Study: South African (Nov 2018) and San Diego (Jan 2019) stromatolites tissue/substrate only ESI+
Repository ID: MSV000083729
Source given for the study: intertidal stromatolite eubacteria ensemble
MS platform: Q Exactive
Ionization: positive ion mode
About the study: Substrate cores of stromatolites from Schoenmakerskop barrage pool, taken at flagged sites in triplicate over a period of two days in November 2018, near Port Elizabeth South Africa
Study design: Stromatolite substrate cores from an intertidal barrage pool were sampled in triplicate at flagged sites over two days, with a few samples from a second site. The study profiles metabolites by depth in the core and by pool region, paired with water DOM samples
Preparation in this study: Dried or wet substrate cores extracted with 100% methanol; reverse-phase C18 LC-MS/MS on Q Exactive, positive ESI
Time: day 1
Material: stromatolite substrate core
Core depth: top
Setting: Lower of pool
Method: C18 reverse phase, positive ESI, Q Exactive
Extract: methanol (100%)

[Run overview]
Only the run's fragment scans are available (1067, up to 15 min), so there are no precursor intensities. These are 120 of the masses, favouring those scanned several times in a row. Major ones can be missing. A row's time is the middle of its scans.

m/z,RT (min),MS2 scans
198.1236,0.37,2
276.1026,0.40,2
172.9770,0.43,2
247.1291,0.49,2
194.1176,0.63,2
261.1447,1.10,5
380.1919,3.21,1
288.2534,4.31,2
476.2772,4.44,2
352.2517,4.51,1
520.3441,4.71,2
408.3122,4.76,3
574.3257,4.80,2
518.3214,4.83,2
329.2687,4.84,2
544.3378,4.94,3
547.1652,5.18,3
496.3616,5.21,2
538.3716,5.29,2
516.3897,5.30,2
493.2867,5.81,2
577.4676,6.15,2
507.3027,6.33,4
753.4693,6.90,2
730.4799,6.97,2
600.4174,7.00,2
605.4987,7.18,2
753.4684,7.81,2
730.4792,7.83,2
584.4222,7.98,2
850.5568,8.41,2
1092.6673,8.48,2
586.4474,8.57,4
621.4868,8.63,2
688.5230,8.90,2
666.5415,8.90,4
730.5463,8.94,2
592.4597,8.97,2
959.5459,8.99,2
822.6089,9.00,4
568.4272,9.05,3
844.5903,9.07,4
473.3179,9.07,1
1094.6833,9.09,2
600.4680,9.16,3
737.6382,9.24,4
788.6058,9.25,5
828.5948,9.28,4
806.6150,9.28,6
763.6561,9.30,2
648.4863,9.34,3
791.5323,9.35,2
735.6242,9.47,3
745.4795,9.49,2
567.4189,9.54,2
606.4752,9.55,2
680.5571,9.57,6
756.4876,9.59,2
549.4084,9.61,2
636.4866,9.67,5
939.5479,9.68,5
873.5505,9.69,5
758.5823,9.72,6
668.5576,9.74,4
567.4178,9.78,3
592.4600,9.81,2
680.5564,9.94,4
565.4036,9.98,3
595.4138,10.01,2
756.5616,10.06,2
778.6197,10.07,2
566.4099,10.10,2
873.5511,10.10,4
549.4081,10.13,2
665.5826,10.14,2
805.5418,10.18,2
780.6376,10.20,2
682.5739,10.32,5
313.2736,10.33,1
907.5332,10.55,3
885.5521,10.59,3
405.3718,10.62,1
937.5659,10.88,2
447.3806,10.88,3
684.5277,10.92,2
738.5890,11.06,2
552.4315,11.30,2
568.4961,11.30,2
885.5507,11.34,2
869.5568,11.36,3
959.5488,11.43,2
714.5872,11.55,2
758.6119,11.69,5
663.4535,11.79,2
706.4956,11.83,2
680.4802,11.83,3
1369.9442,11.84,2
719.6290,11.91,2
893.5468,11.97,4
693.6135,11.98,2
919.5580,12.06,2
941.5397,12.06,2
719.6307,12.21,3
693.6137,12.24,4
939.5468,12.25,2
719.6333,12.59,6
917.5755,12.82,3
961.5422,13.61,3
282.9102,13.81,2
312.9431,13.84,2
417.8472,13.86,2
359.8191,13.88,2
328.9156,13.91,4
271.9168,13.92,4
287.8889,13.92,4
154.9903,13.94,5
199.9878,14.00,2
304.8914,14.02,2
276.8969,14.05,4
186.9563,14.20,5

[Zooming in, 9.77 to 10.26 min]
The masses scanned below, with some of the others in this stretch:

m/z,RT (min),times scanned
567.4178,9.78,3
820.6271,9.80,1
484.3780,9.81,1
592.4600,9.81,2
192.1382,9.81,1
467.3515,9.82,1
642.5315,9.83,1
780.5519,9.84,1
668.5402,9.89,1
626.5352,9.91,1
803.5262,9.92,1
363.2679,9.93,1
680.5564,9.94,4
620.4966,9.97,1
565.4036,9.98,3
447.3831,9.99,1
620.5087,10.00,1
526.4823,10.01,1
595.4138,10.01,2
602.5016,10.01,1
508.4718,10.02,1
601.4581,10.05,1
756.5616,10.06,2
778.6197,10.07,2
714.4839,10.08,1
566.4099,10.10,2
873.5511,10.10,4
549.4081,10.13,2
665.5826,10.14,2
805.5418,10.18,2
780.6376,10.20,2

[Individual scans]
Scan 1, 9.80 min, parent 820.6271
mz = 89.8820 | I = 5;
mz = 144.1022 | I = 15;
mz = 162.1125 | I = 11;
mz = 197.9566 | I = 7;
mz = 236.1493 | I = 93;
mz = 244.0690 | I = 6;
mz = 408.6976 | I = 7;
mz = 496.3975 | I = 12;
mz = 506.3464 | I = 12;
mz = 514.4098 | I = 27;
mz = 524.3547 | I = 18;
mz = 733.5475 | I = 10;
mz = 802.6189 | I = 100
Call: Losses from the precursor: H2O to 802.6189. Low-mass fragments fit 162.1125 C7H16NO3+, 144.1022 C7H14NO2+. No formula scored well. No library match.

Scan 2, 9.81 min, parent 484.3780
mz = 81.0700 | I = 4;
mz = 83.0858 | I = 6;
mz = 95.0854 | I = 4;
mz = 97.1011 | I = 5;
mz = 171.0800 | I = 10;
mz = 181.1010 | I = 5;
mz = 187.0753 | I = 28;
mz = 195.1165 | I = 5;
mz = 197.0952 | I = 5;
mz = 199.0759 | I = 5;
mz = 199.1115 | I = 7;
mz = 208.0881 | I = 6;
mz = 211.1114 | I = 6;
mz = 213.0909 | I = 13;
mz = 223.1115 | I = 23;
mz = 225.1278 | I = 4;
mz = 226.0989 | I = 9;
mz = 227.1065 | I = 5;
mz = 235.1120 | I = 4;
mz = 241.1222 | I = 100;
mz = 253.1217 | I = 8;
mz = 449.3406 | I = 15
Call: Ion formula C31H50NO3+; adduct and structure open.
Annotated peaks: 449.3406 C31H45O2+ loss of H2O + NH3; 253.1217 C17H17O2+; 241.1222 C16H17O2+; 235.1120 C17H15O+; 227.1065 C15H15O2+; 223.1115 C16H15O+; 213.0909 C14H13O2+; 211.1114 C15H15O+; 199.1115 C14H15O+; 199.0759 C13H11O2+; 197.0952 C14H13O+; 195.1165 C15H15+; 187.0753 C12H11O2+; 181.1010 C14H13+; 171.0800 C12H11O+; 97.1011 C7H13+; 83.0858 C6H11+; 81.0700 C6H9+

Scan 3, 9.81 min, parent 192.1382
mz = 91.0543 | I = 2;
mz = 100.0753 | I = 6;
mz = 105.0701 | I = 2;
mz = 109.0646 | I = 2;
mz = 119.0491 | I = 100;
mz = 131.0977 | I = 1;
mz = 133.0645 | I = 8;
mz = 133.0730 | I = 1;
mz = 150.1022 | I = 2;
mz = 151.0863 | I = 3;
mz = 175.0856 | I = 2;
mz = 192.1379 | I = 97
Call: Ion formula C12H18NO+; adduct and structure open.
Annotated peaks: 192.1379 C12H18NO+ precursor; 133.0645 C9H9O+ loss of C3H9N; 119.0491 C8H7O+ loss of C4H11N; 100.0753 C5H10NO+ loss of C7H8

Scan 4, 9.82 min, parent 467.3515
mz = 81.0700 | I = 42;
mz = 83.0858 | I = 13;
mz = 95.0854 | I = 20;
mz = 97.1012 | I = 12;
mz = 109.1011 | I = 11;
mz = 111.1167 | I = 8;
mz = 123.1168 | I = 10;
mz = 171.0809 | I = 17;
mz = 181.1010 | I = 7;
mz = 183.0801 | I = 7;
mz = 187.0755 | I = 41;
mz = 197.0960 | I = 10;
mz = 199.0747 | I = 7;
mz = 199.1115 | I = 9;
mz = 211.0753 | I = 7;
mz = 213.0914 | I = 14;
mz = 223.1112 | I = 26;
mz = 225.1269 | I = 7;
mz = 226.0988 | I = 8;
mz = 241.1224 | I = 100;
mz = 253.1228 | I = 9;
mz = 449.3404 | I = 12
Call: Ion formula C31H47O3+; adduct and structure open.
Annotated peaks: 449.3404 C31H45O2+ loss of H2O; 253.1228 C17H17O2+; 241.1224 C16H17O2+; 225.1269 C16H17O+; 223.1112 C16H15O+; 213.0914 C14H13O2+; 211.0753 C14H11O2+; 199.1115 C14H15O+; 199.0747 C13H11O2+; 197.0960 C14H13O+; 187.0755 C12H11O2+; 183.0801 C13H11O+; 181.1010 C14H13+; 171.0809 C12H11O+; 123.1168 C9H15+; 111.1167 C8H15+; 109.1011 C8H13+; 97.1012 C7H13+; 95.0854 C7H11+; 83.0858 C6H11+; 81.0700 C6H9+

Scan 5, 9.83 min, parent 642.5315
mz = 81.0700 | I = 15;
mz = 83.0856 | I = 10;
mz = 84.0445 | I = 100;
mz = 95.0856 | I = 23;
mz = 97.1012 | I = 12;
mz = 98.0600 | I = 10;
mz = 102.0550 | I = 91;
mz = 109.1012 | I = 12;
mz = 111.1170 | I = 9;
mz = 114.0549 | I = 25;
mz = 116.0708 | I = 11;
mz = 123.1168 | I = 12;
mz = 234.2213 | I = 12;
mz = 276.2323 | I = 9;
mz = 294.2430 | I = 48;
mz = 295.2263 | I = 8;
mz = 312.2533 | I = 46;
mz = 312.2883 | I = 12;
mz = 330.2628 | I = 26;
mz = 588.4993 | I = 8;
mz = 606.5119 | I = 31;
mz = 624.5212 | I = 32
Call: Ion formula C37H72NO7+; adduct and structure open.
Annotated peaks: 624.5212 C37H70NO6+ loss of H2O; 606.5119 C37H68NO5+ loss of 2 H2O; 588.4993 C37H66NO4+ loss of 3 H2O; 330.2628 C18H36NO4+; 312.2883 C19H38NO2+; 312.2533 C18H34NO3+; 295.2263 C18H31O3+; 294.2430 C18H32NO2+; 276.2323 C18H30NO+; 234.2213 C16H28N+; 123.1168 C9H15+; 116.0708 C5H10NO2+; 114.0549 C5H8NO2+; 111.1170 C8H15+; 109.1012 C8H13+; 102.0550 C4H8NO2+; 98.0600 C5H8NO+; 97.1012 C7H13+; 95.0856 C7H11+; 84.0445 C4H6NO+; 83.0856 C6H11+; 81.0700 C6H9+

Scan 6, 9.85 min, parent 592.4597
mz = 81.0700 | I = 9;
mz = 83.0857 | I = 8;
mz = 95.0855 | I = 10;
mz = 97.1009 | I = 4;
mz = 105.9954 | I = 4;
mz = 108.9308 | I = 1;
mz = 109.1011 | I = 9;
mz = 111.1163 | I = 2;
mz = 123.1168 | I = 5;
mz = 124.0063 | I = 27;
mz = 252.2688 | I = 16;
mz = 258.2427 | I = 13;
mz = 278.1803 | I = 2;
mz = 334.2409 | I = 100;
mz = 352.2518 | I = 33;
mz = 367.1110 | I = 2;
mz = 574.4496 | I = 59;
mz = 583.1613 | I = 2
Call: Ion C32H66NO6S+, likely [M+H]+ of C32H65NO6S; structure open.
Chance of each structure for C32H65NO6S [M+H]+: CC(C)CCCCCCCCCCCC(O)C(CS(=O)(=O)O)NC(=O)C(O)CCCCCCCCCCC(C)C: 0.12; CCCCCCCCCCCCCCC(O)C(CS(=O)(=O)O)NC(=O)C(O)CCCCCCCCCCCCC: 0.03; none of these: 0.85
Annotated peaks: 574.4496 C32H64NO5S+ loss of H2O; 352.2518 C17H38NO4S+; 334.2409 C17H36NO3S+; 258.2427 C15H32NO2+; 252.2688 C17H34N+; 124.0063 C2H6NO3S+; 123.1168 C9H15+; 109.1011 C8H13+; 95.0855 C7H11+; 83.0857 C6H11+; 81.0700 C6H9+

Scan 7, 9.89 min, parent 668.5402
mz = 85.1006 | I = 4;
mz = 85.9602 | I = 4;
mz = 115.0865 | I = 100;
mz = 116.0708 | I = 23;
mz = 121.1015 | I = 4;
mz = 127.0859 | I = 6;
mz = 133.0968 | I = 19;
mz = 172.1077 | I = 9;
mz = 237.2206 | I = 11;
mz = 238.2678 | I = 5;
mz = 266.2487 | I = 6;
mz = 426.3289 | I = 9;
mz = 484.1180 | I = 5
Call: Low-mass fragments fit 172.1077 C7H14N3O2+, 133.0968 C5H13N2O2+, 116.0708 C5H10NO2+, 115.0865 C5H11N2O+. No formula scored well. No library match.

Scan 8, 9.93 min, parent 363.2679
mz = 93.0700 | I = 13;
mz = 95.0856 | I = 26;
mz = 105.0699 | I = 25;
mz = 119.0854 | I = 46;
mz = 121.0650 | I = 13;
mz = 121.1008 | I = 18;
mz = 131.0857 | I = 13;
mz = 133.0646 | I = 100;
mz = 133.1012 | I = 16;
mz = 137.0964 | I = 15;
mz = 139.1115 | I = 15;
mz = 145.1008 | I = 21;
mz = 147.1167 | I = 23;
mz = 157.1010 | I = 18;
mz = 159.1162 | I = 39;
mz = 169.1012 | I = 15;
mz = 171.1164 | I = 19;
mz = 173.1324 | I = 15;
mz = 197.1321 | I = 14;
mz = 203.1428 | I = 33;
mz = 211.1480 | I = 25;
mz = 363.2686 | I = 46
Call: Ion C26H35O+, likely [M+H]+ of C26H34O; structure open.
Chance of each structure: C=CC(C)=CC=CC=C(C)C=CC=C(C)C=CC1=C(C)C(=O)CCC1(C)C as [M+H]+ (in silico): 0.17; C=CC(C)=CC=CC=C(C)C=CC=C(C)C=CC12OC1(C)CC(O)CC2(C)C as [M+H-H2O]+: 0.04; none of these: 0.79
Annotated peaks: 363.2686 C26H35O+ precursor; 211.1480 C16H19+; 203.1428 C14H19O+; 197.1321 C15H17+; 173.1324 C13H17+; 171.1164 C13H15+; 169.1012 C13H13+; 159.1162 C12H15+; 157.1010 C12H13+; 147.1167 C11H15+; 145.1008 C11H13+; 139.1115 C9H15O+; 137.0964 C9H13O+; 133.1012 C10H13+; 133.0646 C9H9O+; 131.0857 C10H11+; 121.1008 C9H13+; 121.0650 C8H9O+; 119.0854 C9H11+; 105.0699 C8H9+; 95.0856 C7H11+; 93.0700 C7H9+

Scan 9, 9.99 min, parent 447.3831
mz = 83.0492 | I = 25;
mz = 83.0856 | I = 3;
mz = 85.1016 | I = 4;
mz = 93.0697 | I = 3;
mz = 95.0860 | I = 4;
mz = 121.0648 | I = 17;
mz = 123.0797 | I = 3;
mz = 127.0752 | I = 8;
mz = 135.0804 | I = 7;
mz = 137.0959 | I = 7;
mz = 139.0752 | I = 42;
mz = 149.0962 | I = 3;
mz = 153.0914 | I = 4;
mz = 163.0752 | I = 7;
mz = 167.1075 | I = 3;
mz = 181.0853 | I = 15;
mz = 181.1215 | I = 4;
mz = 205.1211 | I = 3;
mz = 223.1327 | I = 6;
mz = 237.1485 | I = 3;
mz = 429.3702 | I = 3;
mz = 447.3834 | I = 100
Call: Ion formula C29H51O3+; adduct and structure open.
Annotated peaks: 447.3834 C29H51O3+ precursor; 237.1485 C14H21O3+; 223.1327 C13H19O3+; 181.1215 C11H17O2+; 181.0853 C10H13O3+; 167.1075 C10H15O2+; 163.0752 C10H11O2+; 153.0914 C9H13O2+; 149.0962 C10H13O+; 139.0752 C8H11O2+; 137.0959 C9H13O+; 135.0804 C9H11O+; 127.0752 C7H11O2+; 123.0797 C8H11O+; 121.0648 C8H9O+; 95.0860 C7H11+; 93.0697 C7H9+; 85.1016 C6H13+; 83.0856 C6H11+; 83.0492 C5H7O+

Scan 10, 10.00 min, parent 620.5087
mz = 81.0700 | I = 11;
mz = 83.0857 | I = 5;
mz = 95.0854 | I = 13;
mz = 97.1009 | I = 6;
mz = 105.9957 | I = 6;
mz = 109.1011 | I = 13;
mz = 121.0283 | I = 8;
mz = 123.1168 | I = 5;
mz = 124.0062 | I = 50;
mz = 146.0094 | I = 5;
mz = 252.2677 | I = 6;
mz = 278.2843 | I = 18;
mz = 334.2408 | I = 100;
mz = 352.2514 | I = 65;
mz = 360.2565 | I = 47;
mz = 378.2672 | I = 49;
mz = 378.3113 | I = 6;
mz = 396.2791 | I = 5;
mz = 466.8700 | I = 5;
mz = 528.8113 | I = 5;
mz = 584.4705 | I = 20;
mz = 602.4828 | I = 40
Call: Low-mass fragments fit 109.1011 C8H13+, 97.1009 C7H13+, 95.0854 C7H11+, 83.0857 C6H11+, 81.0700 C6H9+. No formula scored well. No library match.

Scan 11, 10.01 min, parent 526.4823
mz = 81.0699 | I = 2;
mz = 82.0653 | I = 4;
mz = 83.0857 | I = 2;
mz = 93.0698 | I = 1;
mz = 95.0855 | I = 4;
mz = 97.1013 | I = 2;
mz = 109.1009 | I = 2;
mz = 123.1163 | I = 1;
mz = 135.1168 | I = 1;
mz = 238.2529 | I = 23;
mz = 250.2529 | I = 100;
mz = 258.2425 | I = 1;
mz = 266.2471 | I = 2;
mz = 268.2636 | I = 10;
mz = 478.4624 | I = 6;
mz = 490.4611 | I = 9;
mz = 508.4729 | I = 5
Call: Ion formula C32H64NO4+; adduct and structure open.
Annotated peaks: 508.4729 C32H62NO3+ loss of H2O; 490.4611 C32H60NO2+ loss of 2 H2O; 478.4624 C31H60NO2+ loss of CH4O2; 268.2636 C17H34NO+; 250.2529 C17H32N+; 238.2529 C16H32N+; 95.0855 C7H11+

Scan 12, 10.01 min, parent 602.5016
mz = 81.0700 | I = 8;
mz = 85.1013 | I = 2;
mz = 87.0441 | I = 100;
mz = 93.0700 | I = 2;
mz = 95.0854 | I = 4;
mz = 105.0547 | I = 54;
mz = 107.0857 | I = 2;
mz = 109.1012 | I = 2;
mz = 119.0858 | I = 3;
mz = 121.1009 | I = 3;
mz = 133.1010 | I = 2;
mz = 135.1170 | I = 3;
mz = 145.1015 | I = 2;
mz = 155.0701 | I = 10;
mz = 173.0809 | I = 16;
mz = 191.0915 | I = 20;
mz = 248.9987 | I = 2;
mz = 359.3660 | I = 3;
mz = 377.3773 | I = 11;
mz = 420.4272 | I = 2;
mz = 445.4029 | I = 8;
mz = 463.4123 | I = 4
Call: Low-mass fragments fit 105.0547 C4H9O3+, 87.0441 C4H7O2+, 81.0700 C6H9+. Ranked ion formulas (unconfirmed): C34H68NO7+ 0.24. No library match.

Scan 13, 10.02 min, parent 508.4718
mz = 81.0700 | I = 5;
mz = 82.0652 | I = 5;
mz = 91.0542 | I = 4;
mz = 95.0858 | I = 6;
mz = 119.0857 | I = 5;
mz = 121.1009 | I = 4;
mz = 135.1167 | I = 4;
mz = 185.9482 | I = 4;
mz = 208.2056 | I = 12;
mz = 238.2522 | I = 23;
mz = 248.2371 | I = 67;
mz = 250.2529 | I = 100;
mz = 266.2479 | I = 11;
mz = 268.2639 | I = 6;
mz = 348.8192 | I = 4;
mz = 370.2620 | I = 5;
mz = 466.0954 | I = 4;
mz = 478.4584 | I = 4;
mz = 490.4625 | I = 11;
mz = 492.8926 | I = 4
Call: Tentatively the lipid Cer 32:2;O2 (C32H61NO3, [M+H]+).
Annotated peaks: 490.4625 C32H60NO2+ loss of H2O; 268.2639 C17H34NO+; 266.2479 C17H32NO+; 250.2529 C17H32N+; 248.2371 C17H30N+; 238.2522 C16H32N+; 208.2056 C14H26N+; 135.1167 C10H15+; 119.0857 C9H11+; 95.0858 C7H11+; 82.0652 C5H8N+; 81.0700 C6H9+

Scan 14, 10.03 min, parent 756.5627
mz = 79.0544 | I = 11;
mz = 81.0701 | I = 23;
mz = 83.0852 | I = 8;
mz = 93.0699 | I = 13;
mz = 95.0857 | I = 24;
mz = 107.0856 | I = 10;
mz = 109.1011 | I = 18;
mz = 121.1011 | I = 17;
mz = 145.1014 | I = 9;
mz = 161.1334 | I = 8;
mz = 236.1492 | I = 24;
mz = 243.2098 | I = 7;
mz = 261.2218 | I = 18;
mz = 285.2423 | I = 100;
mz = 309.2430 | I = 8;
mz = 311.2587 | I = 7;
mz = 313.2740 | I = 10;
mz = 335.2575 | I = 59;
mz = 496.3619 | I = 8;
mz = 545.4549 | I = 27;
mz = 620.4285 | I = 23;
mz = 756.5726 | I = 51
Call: Ranked ion formulas (unconfirmed): C42H78NO10+ 0.83. If right, neutral C42H77NO10, [M+H]+. Under C42H78NO10+: peaks explained: 545.4549 C35H61O4+, 496.3619 C28H50NO6+, 335.2575 C21H35O3+, 313.2740 C19H37O3+, 311.2587 C19H35O3+, 309.2430 C19H33O3+, 285.2423 C17H33O3+, 261.2218 C18H29O+, 243.2098 C18H27+, 236.1492 C10H22NO5+, 161.1334 C12H17+, 145.1014 C11H13+, 121.1011 C9H13+, 109.1011 C8H13+, 107.0856 C8H11+, 95.0857 C7H11+, 93.0699 C7H9+, 83.0852 C6H11+, 81.0701 C6H9+, 79.0544 C6H7+. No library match.

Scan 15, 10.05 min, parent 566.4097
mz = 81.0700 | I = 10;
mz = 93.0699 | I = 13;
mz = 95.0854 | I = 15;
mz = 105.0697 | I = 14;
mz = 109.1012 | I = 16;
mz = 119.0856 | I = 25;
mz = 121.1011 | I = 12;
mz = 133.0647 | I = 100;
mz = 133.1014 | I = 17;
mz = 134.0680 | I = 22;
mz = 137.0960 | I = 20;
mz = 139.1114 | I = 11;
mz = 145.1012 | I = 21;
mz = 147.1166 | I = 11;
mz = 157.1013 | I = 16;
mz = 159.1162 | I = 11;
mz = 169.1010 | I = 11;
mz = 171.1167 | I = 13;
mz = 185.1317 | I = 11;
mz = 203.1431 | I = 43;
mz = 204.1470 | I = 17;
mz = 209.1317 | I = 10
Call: Low-mass fragments fit 171.1167 C13H15+, 169.1010 C13H13+, 159.1162 C12H15+, 157.1013 C12H13+, 147.1166 C11H15+, 145.1012 C11H13+, 137.0960 C9H13O+, 133.1014 C10H13+, 121.1011 C9H13+, 119.0856 C9H11+, 109.1012 C8H13+, 105.0697 C8H9+, 95.0854 C7H11+, 93.0699 C7H9+, 81.0700 C6H9+. No formula scored well. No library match.

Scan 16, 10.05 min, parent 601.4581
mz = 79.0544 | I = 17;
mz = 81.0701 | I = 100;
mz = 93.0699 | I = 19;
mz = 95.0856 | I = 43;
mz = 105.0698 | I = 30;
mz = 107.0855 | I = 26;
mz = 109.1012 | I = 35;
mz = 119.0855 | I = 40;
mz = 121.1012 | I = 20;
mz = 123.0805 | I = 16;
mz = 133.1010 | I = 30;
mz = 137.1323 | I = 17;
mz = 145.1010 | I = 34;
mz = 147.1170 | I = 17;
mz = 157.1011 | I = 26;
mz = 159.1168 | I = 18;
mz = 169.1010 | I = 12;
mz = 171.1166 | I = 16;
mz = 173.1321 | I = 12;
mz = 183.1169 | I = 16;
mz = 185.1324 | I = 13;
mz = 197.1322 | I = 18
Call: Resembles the [M+H]+ spectrum of Antheraxanthin (CC(C=CC=C(C)C=CC1=C(C)CC(O)CC1(C)C)=CC=CC=C(C)C=CC=C(C)C=CC12OC1(C)CC(O)CC2(C)C, m/z 585.4302); the precursor differs by +CH4. That gives C41H60O3 ([M+H]+). The formula is firmer than the structure.
Annotated peaks: 197.1322 C15H17+; 185.1324 C14H17+; 183.1169 C14H15+; 173.1321 C13H17+; 171.1166 C13H15+; 169.1010 C13H13+; 159.1168 C12H15+; 157.1011 C12H13+; 147.1170 C11H15+; 145.1010 C11H13+; 137.1323 C10H17+; 133.1010 C10H13+; 123.0805 C8H11O+; 121.1012 C9H13+; 119.0855 C9H11+; 109.1012 C8H13+; 107.0855 C8H11+; 105.0698 C8H9+; 95.0856 C7H11+; 93.0699 C7H9+

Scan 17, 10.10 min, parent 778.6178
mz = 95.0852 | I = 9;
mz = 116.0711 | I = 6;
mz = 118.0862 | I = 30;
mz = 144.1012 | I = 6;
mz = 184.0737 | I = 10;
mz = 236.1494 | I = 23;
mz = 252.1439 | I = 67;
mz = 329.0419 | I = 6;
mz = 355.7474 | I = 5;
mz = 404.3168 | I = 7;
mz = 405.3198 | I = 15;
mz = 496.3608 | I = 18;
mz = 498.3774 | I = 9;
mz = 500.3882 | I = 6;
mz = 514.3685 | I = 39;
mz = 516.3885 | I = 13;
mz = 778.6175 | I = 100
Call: Low-mass fragments fit 118.0862 C5H12NO2+, 116.0711 C5H10NO2+, 95.0852 C7H11+. No formula scored well. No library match.

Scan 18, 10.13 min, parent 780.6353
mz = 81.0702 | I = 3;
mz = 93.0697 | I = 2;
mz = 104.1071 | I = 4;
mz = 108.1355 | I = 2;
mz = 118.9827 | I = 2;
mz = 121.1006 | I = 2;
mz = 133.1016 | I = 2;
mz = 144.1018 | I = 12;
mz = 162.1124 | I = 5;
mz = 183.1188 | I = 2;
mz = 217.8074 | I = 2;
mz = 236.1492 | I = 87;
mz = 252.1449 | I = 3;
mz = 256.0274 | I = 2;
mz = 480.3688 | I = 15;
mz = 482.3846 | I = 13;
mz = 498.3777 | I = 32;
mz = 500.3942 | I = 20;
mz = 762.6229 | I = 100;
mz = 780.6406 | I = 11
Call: Losses from the precursor: H2O to 762.6229. Low-mass fragments fit 144.1018 C7H14NO2+. No formula scored well. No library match.

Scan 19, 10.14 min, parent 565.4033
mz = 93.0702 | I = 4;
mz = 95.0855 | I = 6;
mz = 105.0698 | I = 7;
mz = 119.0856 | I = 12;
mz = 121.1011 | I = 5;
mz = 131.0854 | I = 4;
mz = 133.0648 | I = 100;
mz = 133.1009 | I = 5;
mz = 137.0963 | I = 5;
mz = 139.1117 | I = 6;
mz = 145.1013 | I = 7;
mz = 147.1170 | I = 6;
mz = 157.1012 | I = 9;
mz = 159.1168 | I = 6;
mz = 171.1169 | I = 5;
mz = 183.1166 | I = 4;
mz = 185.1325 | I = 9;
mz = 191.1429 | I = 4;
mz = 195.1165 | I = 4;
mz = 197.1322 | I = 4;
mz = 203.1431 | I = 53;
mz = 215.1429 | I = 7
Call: [M+H]+, C40H52O2, CC(C=CC=C(C)C=CC1=C(C)C(=O)CCC1(C)C)=CC=CC=C(C)C=CC=C(C)C=CC1=C(C)C(=O)CCC1(C)C, Canthaxanthin (Euglenanone) [level 2] Isomers are not excluded.
Annotated peaks: 215.1429 C15H19O+; 203.1431 C14H19O+; 197.1322 C15H17+; 195.1165 C15H15+; 191.1429 C13H19O+; 185.1325 C14H17+; 183.1166 C14H15+; 171.1169 C13H15+; 159.1168 C12H15+; 157.1012 C12H13+; 147.1170 C11H15+; 145.1013 C11H13+; 139.1117 C9H15O+; 137.0963 C9H13O+; 133.1009 C10H13+; 133.0648 C9H9O+; 131.0854 C10H11+; 121.1011 C9H13+; 119.0856 C9H11+; 105.0698 C8H9+; 95.0855 C7H11+; 93.0702 C7H9+

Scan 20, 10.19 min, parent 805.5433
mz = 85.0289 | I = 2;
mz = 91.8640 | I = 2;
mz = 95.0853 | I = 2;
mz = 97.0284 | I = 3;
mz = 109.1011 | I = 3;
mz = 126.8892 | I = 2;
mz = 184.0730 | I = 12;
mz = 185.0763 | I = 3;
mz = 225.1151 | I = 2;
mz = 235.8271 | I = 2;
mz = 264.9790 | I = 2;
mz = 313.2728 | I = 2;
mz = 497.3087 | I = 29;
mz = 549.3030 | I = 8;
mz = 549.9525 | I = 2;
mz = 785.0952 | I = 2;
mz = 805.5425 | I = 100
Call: Low-mass fragments fit 109.1011 C8H13+, 97.0284 C5H5O2+, 95.0853 C7H11+, 85.0289 C4H5O2+. No formula scored well. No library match.

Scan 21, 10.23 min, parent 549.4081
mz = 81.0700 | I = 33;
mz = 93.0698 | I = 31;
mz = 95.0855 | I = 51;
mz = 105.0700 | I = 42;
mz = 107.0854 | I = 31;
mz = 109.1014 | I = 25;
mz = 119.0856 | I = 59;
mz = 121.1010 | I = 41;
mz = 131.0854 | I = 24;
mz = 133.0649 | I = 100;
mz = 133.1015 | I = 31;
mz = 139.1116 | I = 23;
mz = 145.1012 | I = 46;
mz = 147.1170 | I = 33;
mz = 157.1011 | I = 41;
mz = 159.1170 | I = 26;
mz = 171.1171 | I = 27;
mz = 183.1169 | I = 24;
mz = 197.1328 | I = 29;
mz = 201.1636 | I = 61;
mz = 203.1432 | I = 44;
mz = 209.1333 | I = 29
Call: Ion C40H53O+, likely [M+H]+ of C40H52O; structure open.
Annotated peaks: 209.1333 C16H17+; 203.1432 C14H19O+; 201.1636 C15H21+; 197.1328 C15H17+; 183.1169 C14H15+; 171.1171 C13H15+; 159.1170 C12H15+; 157.1011 C12H13+; 147.1170 C11H15+; 145.1012 C11H13+; 139.1116 C9H15O+; 133.1015 C10H13+; 133.0649 C9H9O+; 131.0854 C10H11+; 121.1010 C9H13+; 119.0856 C9H11+; 109.1014 C8H13+; 107.0854 C8H11+; 105.0700 C8H9+; 95.0855 C7H11+; 93.0698 C7H9+; 81.0700 C6H9+

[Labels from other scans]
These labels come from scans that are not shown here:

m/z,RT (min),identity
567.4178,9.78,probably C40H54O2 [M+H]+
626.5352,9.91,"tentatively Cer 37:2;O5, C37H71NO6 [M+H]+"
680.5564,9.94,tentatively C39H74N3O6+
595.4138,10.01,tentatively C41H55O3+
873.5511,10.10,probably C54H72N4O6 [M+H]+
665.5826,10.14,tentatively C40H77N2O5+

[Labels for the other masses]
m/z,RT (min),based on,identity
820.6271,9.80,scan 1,unknown
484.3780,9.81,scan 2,C31H50NO3+
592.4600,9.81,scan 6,probably C32H65NO6S [M+H]+
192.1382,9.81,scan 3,C12H18NO+
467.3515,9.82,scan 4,C31H47O3+
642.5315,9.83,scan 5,C37H72NO7+
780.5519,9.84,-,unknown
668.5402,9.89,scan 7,unknown
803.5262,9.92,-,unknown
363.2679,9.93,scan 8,probably C26H34O [M+H]+
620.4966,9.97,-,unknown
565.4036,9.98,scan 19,"putatively Canthaxanthin (Euglenanone), C40H52O2 [M+H]+"
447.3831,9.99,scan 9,C29H51O3+
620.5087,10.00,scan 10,unknown
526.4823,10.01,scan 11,C32H64NO4+
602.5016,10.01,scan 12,unknown
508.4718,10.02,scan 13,"tentatively Cer 32:2;O2, C32H61NO3 [M+H]+"
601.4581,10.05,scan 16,probably C41H60O3 [M+H]+
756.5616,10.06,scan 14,unknown
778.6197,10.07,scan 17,unknown
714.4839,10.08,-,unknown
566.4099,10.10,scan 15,unknown
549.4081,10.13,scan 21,probably C40H52O [M+H]+
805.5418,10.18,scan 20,unknown
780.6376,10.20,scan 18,unknown